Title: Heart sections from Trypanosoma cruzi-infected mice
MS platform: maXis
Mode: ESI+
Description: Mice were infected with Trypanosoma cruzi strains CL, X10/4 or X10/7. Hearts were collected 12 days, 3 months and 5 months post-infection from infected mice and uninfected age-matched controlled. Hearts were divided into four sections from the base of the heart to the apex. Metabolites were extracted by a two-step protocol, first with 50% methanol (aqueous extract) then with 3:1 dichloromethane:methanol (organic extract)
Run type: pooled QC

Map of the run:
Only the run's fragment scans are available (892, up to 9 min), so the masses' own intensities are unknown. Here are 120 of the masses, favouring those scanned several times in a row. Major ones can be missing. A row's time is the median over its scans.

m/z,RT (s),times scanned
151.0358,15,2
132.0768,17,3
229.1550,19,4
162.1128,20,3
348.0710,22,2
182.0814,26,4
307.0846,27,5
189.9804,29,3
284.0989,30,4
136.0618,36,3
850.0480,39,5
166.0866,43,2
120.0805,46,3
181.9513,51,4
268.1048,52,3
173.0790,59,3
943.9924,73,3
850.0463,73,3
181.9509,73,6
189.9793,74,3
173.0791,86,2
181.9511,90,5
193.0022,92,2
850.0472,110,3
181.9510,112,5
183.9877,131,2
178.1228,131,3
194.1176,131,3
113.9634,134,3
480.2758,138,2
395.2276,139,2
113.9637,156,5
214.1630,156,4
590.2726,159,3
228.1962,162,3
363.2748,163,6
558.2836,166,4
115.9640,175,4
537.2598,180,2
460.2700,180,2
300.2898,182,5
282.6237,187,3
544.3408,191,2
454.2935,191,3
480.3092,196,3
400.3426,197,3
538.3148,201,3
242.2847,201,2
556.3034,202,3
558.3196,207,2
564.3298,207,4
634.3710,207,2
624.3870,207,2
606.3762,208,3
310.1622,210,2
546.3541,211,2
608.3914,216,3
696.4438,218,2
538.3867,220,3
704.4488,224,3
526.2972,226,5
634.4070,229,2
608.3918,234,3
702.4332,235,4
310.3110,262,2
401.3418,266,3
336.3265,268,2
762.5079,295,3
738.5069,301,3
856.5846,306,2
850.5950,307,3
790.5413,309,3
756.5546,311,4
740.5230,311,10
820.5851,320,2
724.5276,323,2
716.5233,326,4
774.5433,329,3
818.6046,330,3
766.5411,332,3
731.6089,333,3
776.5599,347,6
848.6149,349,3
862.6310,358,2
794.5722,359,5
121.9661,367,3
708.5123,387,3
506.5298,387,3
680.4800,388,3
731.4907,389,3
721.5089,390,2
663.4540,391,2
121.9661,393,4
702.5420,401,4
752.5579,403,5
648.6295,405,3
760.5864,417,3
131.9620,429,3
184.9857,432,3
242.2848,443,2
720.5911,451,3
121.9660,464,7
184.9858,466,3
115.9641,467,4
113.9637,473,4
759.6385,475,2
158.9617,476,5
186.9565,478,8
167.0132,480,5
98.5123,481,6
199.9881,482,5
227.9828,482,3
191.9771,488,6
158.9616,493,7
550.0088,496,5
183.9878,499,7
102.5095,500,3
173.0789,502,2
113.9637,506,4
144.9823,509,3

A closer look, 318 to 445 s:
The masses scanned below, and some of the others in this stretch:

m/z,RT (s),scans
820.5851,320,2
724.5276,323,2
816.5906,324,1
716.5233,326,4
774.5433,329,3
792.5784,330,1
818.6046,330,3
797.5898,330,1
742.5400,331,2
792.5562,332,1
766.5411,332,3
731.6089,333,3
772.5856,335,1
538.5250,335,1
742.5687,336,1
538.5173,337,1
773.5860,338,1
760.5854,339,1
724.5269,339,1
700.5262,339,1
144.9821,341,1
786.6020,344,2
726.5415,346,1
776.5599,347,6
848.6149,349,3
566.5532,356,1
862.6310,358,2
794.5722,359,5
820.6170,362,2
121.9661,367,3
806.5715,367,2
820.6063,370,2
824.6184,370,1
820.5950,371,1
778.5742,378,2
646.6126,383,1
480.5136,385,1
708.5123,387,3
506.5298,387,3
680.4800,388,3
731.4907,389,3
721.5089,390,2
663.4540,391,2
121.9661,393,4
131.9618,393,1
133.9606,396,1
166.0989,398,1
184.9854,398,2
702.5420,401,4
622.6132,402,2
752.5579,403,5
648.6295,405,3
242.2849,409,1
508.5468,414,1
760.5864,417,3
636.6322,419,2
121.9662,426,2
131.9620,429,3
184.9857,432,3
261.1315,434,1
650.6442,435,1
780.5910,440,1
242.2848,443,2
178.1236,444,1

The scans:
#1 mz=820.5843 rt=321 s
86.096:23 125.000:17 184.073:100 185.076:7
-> Composition C47H83NO8P+; not identified further. Likely class: Glycerophospholipids.
Peak formulas, by exact mass:
  m/z 86.096 C5H12N+

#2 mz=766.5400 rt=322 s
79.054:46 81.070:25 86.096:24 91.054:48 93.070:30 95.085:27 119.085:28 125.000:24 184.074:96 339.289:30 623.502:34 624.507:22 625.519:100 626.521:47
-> Composition C43H77NO8P+; not identified further. Likely class: Glycerophospholipids.
Peak formulas, by exact mass:
  m/z 79.054 C6H7+
  m/z 81.070 C6H9+
  m/z 86.096 C5H12N+
  m/z 91.054 C7H7+
  m/z 93.070 C7H9+
  m/z 95.085 C7H11+
  m/z 119.085 C9H11+
  m/z 339.289 C21H39O3+
  m/z 625.519 C41H69O4+

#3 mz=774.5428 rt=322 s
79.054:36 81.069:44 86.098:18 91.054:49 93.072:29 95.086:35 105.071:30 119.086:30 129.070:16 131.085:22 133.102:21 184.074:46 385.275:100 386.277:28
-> Composition C45H77NO7P+; not identified further. Likely class: Glycerophospholipids.
Peak formulas, by exact mass:
  m/z 79.054 C6H7+
  m/z 81.069 C6H9+
  m/z 91.054 C7H7+
  m/z 95.086 C7H11+
  m/z 105.071 C8H9+
  m/z 119.086 C9H11+
  m/z 129.070 C10H9+
  m/z 131.085 C10H11+
  m/z 133.102 C10H13+
  m/z 385.275 C25H37O3+

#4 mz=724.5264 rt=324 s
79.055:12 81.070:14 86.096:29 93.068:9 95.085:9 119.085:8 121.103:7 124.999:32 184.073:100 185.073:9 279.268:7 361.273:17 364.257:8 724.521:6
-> Composition C41H75NO7P+; not identified further. Likely class: Glycerophospholipids.
Peak formulas, by exact mass:
  m/z 79.055 C6H7+
  m/z 81.070 C6H9+
  m/z 86.096 C5H12N+
  m/z 95.085 C7H11+
  m/z 119.085 C9H11+
  m/z 279.268 C19H35O+
  m/z 361.273 C23H37O3+
  m/z 724.521 C41H75NO7P+ (precursor)

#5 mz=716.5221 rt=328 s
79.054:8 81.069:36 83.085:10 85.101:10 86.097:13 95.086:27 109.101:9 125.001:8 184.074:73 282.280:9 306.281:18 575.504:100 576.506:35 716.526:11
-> Composition C39H75NO8P+; not identified further. Likely class: Glycerophospholipids.
Peak formulas, by exact mass:
  m/z 79.054 C6H7+
  m/z 81.069 C6H9+
  m/z 83.085 C6H11+
  m/z 85.101 C6H13+
  m/z 86.097 C5H12N+
  m/z 95.086 C7H11+
  m/z 109.101 C8H13+
  m/z 282.280 C18H36NO+
  m/z 306.281 C20H36NO+
  m/z 575.504 C37H67O4+
  m/z 716.526 C39H75NO8P+ (precursor)

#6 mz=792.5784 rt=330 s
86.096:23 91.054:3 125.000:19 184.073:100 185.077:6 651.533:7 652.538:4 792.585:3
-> [M+H]+ of PC 34:1;O2, C42H82NO10P.
Peak formulas, by exact mass:
  m/z 86.096 C5H12N+
  m/z 651.533 C36H76O7P+

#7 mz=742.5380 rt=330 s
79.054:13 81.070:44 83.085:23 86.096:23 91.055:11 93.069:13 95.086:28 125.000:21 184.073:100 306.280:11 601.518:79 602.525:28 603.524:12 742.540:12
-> Composition C41H77NO8P+; not identified further. Likely class: Glycerophospholipids.
Peak formulas, by exact mass:
  m/z 79.054 C6H7+
  m/z 81.070 C6H9+
  m/z 83.085 C6H11+
  m/z 86.096 C5H12N+
  m/z 91.055 C7H7+
  m/z 93.069 C7H9+
  m/z 95.086 C7H11+
  m/z 306.280 C20H36NO+
  m/z 601.518 C39H69O4+
  m/z 602.525 C35H73NO4P+
  m/z 742.540 C41H77NO8P+ (precursor)

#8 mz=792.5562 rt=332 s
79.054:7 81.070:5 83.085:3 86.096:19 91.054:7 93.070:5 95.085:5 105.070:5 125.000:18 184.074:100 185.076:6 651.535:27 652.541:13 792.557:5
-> Precursor ion composition C45H79NO8P+; no structure assigned.
Peak formulas, by exact mass:
  m/z 79.054 C6H7+
  m/z 81.070 C6H9+
  m/z 86.096 C5H12N+
  m/z 91.054 C7H7+
  m/z 93.070 C7H9+
  m/z 95.085 C7H11+
  m/z 105.070 C8H9+
  m/z 651.535 C43H71O4+
  m/z 792.557 C45H79NO8P+ (precursor)

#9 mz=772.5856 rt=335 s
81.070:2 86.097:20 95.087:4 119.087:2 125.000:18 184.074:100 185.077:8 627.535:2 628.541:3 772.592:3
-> Composition C43H83NO8P+; not identified further.

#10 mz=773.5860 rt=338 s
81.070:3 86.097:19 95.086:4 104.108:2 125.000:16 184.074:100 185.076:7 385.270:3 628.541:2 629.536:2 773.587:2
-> Ion formula probably C43H83NO8P+.

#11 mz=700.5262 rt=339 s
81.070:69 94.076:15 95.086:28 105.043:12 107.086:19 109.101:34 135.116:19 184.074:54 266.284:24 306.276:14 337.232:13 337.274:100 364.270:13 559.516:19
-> Composition C39H75NO7P+; not identified further. Likely class: Glycerophospholipids.
Peak formulas, by exact mass:
  m/z 81.070 C6H9+
  m/z 95.086 C7H11+
  m/z 107.086 C8H11+
  m/z 109.101 C8H13+
  m/z 135.116 C10H15+
  m/z 266.284 C18H36N+
  m/z 337.274 C21H37O3+

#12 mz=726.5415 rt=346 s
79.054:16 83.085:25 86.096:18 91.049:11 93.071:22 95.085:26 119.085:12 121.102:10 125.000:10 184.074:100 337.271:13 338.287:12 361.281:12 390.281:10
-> Ion formula probably C41H77NO7P+. Likely class: Glycerophospholipids.
Peak formulas, by exact mass:
  m/z 79.054 C6H7+
  m/z 86.096 C5H12N+
  m/z 95.085 C7H11+
  m/z 119.085 C9H11+
  m/z 121.102 C9H13+

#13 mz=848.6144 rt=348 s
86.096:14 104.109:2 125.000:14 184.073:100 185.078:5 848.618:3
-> Composition C49H87NO8P+; not identified further. Likely class: Glycerophospholipids.
Peak formulas, by exact mass:
  m/z 86.096 C5H12N+
  m/z 848.618 C49H87NO8P+ (precursor)

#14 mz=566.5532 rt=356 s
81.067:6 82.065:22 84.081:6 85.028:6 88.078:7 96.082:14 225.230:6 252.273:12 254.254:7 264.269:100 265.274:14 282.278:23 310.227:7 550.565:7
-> The fragments point to ceramide: Cer 18:1;O2/18:0, C36H71NO3, [M+H]+.
Peak formulas, by exact mass:
  m/z 82.065 C5H8N+
  m/z 84.081 C5H10N+
  m/z 85.028 C4H5O2+
  m/z 264.269 C18H34N+
  m/z 282.278 C18H36NO+

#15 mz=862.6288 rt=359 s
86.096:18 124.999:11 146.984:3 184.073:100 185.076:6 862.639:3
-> Ion C50H89NO8P+, likely [M+H]+ of C50H88NO8P; structure open. Likely class: Glycerophospholipids.
Peak formulas, by exact mass:
  m/z 86.096 C5H12N+
  m/z 862.639 C50H89NO8P+ (precursor)

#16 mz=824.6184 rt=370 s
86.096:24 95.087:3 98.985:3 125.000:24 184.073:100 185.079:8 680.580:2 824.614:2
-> Composition C47H87NO8P+; not identified further. Likely class: Glycerophospholipids.
Peak formulas, by exact mass:
  m/z 86.096 C5H12N+
  m/z 824.614 C47H87NO8P+ (precursor)

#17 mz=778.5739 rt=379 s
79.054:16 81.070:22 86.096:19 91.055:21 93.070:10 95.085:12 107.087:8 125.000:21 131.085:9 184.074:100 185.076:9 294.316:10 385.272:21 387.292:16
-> Ion formula probably C45H81NO7P+. Likely class: Glycerophospholipids.
Peak formulas, by exact mass:
  m/z 79.054 C6H7+
  m/z 81.070 C6H9+
  m/z 86.096 C5H12N+
  m/z 91.055 C7H7+
  m/z 93.070 C7H9+
  m/z 95.085 C7H11+
  m/z 131.085 C10H11+
  m/z 294.316 C20H40N+
  m/z 387.292 C28H37N+•

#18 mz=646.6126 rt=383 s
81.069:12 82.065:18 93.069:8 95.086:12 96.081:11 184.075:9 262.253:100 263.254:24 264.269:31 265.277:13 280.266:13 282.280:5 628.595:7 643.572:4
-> Cer 42:3;O2, C42H79NO3, [M+H]+; ceramide by its class-specific fragments.
Peak formulas, by exact mass:
  m/z 82.065 C5H8N+
  m/z 93.069 C7H9+
  m/z 95.086 C7H11+
  m/z 96.081 C6H10N+
  m/z 262.253 C18H32N+
  m/z 264.269 C18H34N+
  m/z 282.280 C18H36NO+

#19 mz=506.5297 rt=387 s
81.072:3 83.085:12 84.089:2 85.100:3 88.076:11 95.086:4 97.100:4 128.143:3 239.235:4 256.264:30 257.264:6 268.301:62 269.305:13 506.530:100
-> Ion formula probably C34H68NO+. This scan alone may not settle the call.

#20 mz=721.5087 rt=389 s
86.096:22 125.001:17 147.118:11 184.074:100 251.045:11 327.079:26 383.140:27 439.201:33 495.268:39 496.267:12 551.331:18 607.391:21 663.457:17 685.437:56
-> Ion formula probably C44H70N2O4P+. This ion alone may not settle the call.
Peak formulas, by exact mass:
  m/z 86.096 C5H12N+
  m/z 147.118 C11H15+
  m/z 327.079 C18H16O4P+
  m/z 495.268 C30H40O4P+
  m/z 551.331 C34H48O4P+
  m/z 607.391 C38H56O4P+

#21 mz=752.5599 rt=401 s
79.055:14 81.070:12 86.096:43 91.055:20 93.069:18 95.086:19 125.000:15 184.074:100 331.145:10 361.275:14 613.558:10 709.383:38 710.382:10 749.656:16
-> Ion formula probably C43H79NO7P+. Likely class: Glycerophospholipids.
Peak formulas, by exact mass:
  m/z 79.055 C6H7+
  m/z 81.070 C6H9+
  m/z 86.096 C5H12N+
  m/z 91.055 C7H7+
  m/z 95.086 C7H11+
  m/z 331.145 C19H24O3P+
  m/z 361.275 C23H37O3+
  m/z 613.558 C41H73O3+

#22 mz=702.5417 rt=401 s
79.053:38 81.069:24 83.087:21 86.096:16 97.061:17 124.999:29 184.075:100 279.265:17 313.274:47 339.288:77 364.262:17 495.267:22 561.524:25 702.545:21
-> Ion formula probably C39H77NO7P+. Likely class: Glycerophospholipids.
Peak formulas, by exact mass:
  m/z 81.069 C6H9+
  m/z 86.096 C5H12N+
  m/z 313.274 C19H37O3+
  m/z 339.288 C21H39O3+
  m/z 561.524 C37H69O3+
  m/z 702.545 C39H77NO7P+ (precursor)

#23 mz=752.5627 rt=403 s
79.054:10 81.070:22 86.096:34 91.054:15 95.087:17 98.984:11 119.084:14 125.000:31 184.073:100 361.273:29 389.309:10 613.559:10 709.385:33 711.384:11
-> Ion formula probably C43H79NO7P+. This scan alone may not settle the call.
Peak formulas, by exact mass:
  m/z 79.054 C6H7+
  m/z 81.070 C6H9+
  m/z 86.096 C5H12N+
  m/z 91.054 C7H7+
  m/z 98.984 H4O4P+
  m/z 361.273 C23H37O3+

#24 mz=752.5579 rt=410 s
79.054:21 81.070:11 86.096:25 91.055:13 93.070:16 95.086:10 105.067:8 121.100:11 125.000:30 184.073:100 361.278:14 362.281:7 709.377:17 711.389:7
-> Ion formula probably C43H79NO7P+. This scan alone may not settle the call.
Peak formulas, by exact mass:
  m/z 79.054 C6H7+
  m/z 81.070 C6H9+
  m/z 86.096 C5H12N+
  m/z 91.055 C7H7+
  m/z 93.070 C7H9+
  m/z 95.086 C7H11+
  m/z 361.278 C26H35N+•
  m/z 362.281 C19H41NO3P+

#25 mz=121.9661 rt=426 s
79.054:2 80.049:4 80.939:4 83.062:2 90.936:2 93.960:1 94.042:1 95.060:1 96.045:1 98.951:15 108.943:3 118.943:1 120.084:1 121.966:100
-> Reads as inorganic or metal-containing ion.

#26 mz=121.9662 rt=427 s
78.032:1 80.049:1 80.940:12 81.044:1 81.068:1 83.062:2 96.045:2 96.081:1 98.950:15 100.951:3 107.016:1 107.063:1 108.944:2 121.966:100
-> Reads as inorganic or metal-containing ion.

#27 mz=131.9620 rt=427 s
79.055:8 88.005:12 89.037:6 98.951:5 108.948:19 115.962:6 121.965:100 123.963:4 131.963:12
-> Reads as inorganic or metal-containing ion.

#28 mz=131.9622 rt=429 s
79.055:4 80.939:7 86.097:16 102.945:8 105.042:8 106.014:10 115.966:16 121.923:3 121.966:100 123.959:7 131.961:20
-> Reads as inorganic or metal-containing ion.

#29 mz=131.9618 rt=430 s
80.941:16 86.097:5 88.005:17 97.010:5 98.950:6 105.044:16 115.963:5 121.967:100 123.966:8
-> Reads as inorganic or metal-containing ion.

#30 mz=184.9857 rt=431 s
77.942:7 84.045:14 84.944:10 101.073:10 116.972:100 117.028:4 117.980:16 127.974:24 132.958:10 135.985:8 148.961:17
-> Reads as inorganic or metal-containing ion.

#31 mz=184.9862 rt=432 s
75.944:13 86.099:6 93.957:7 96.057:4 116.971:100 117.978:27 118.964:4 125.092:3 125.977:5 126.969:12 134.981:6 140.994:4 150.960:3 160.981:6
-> Reads as inorganic or metal-containing ion.

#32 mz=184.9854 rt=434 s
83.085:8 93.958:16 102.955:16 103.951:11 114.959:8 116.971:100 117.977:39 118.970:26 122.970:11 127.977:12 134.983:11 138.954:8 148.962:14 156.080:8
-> Reads as inorganic or metal-containing ion.

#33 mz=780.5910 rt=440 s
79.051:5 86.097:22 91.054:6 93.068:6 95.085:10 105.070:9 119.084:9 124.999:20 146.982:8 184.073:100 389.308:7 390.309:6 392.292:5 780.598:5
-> Ion C45H83NO7P+, likely [M+H]+ of C45H82NO7P; structure open. Likely class: Glycerophospholipids.
Peak formulas, by exact mass:
  m/z 86.097 C5H12N+
  m/z 91.054 C7H7+
  m/z 95.085 C7H11+
  m/z 105.070 C8H9+
  m/z 392.292 C20H43NO4P+
  m/z 780.598 C45H83NO7P+ (precursor)

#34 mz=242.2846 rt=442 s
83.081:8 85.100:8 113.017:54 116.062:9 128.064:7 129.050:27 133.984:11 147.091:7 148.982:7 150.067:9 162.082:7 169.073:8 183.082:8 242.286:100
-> Not annotated.

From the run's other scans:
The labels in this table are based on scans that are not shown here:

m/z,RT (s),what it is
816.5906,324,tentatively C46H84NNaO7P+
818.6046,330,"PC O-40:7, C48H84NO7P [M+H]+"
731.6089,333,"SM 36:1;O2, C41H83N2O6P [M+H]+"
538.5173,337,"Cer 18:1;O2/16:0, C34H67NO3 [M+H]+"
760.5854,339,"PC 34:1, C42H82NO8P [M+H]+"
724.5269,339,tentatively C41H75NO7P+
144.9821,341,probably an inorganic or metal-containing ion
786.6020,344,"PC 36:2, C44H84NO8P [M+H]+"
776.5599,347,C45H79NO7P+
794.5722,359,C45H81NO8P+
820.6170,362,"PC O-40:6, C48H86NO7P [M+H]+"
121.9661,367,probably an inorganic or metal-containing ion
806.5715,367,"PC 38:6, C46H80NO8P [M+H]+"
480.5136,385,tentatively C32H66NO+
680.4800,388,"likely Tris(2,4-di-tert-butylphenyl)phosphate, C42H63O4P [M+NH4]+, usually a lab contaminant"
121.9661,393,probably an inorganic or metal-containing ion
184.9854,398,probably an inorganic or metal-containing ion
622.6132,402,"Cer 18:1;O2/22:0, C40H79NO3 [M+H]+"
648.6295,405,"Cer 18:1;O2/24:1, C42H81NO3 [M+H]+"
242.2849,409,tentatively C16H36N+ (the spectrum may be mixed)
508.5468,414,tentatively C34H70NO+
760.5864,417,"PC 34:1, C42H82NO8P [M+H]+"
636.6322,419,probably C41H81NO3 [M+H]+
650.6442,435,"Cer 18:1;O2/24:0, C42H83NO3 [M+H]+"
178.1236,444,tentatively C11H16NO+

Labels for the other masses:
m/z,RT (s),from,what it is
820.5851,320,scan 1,C47H83NO8P+
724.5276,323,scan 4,C41H75NO7P+
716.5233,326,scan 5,C39H75NO8P+
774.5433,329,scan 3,C45H77NO7P+
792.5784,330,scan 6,"PC 34:1;O2, C42H82NO10P [M+H]+"
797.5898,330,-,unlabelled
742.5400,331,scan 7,C41H77NO8P+
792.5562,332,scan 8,C45H79NO8P+
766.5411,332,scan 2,C43H77NO8P+
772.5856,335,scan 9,probably C43H83NO8P+
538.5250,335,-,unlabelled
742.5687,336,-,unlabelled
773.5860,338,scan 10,perhaps an isotope peak of C43H83NO8P+
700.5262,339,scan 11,C39H75NO7P+
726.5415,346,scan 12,tentatively C41H77NO7P+
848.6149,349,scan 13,C49H87NO8P+
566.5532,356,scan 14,"Cer 18:1;O2/18:0, C36H71NO3 [M+H]+"
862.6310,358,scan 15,probably C50H88NO8P [M+H]+
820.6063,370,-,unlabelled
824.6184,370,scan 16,C47H87NO8P+
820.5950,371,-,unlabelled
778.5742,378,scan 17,tentatively C45H81NO7P+
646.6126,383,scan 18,"Cer 42:3;O2, C42H79NO3 [M+H]+"
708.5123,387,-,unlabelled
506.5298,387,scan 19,tentatively C34H68NO+
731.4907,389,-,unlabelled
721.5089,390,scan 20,tentatively C44H70N2O4P+
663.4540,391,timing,"probably [M+H]+ of the molecule that gives 680.4800 (likely Tris(2,4-di-tert-butylphenyl)phosphate), usually a lab contaminant"
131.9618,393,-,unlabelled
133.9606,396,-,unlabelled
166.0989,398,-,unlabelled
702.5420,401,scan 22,tentatively C39H77NO7P+
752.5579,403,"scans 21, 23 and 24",tentatively C43H79NO7P+
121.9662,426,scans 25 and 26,probably an inorganic or metal-containing ion
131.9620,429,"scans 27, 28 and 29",probably an inorganic or metal-containing ion
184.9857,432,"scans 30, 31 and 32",probably an inorganic or metal-containing ion
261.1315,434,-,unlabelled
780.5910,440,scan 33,probably C45H82NO7P [M+H]+
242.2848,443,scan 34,unlabelled

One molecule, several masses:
- At 388 s, 2 masses probably come from one molecule, likely Tris(2,4-di-tert-butylphenyl)phosphate (C42H63O4P), usually a lab contaminant: 680.4800 [M+NH4]+ and 663.4540 [M+H]+.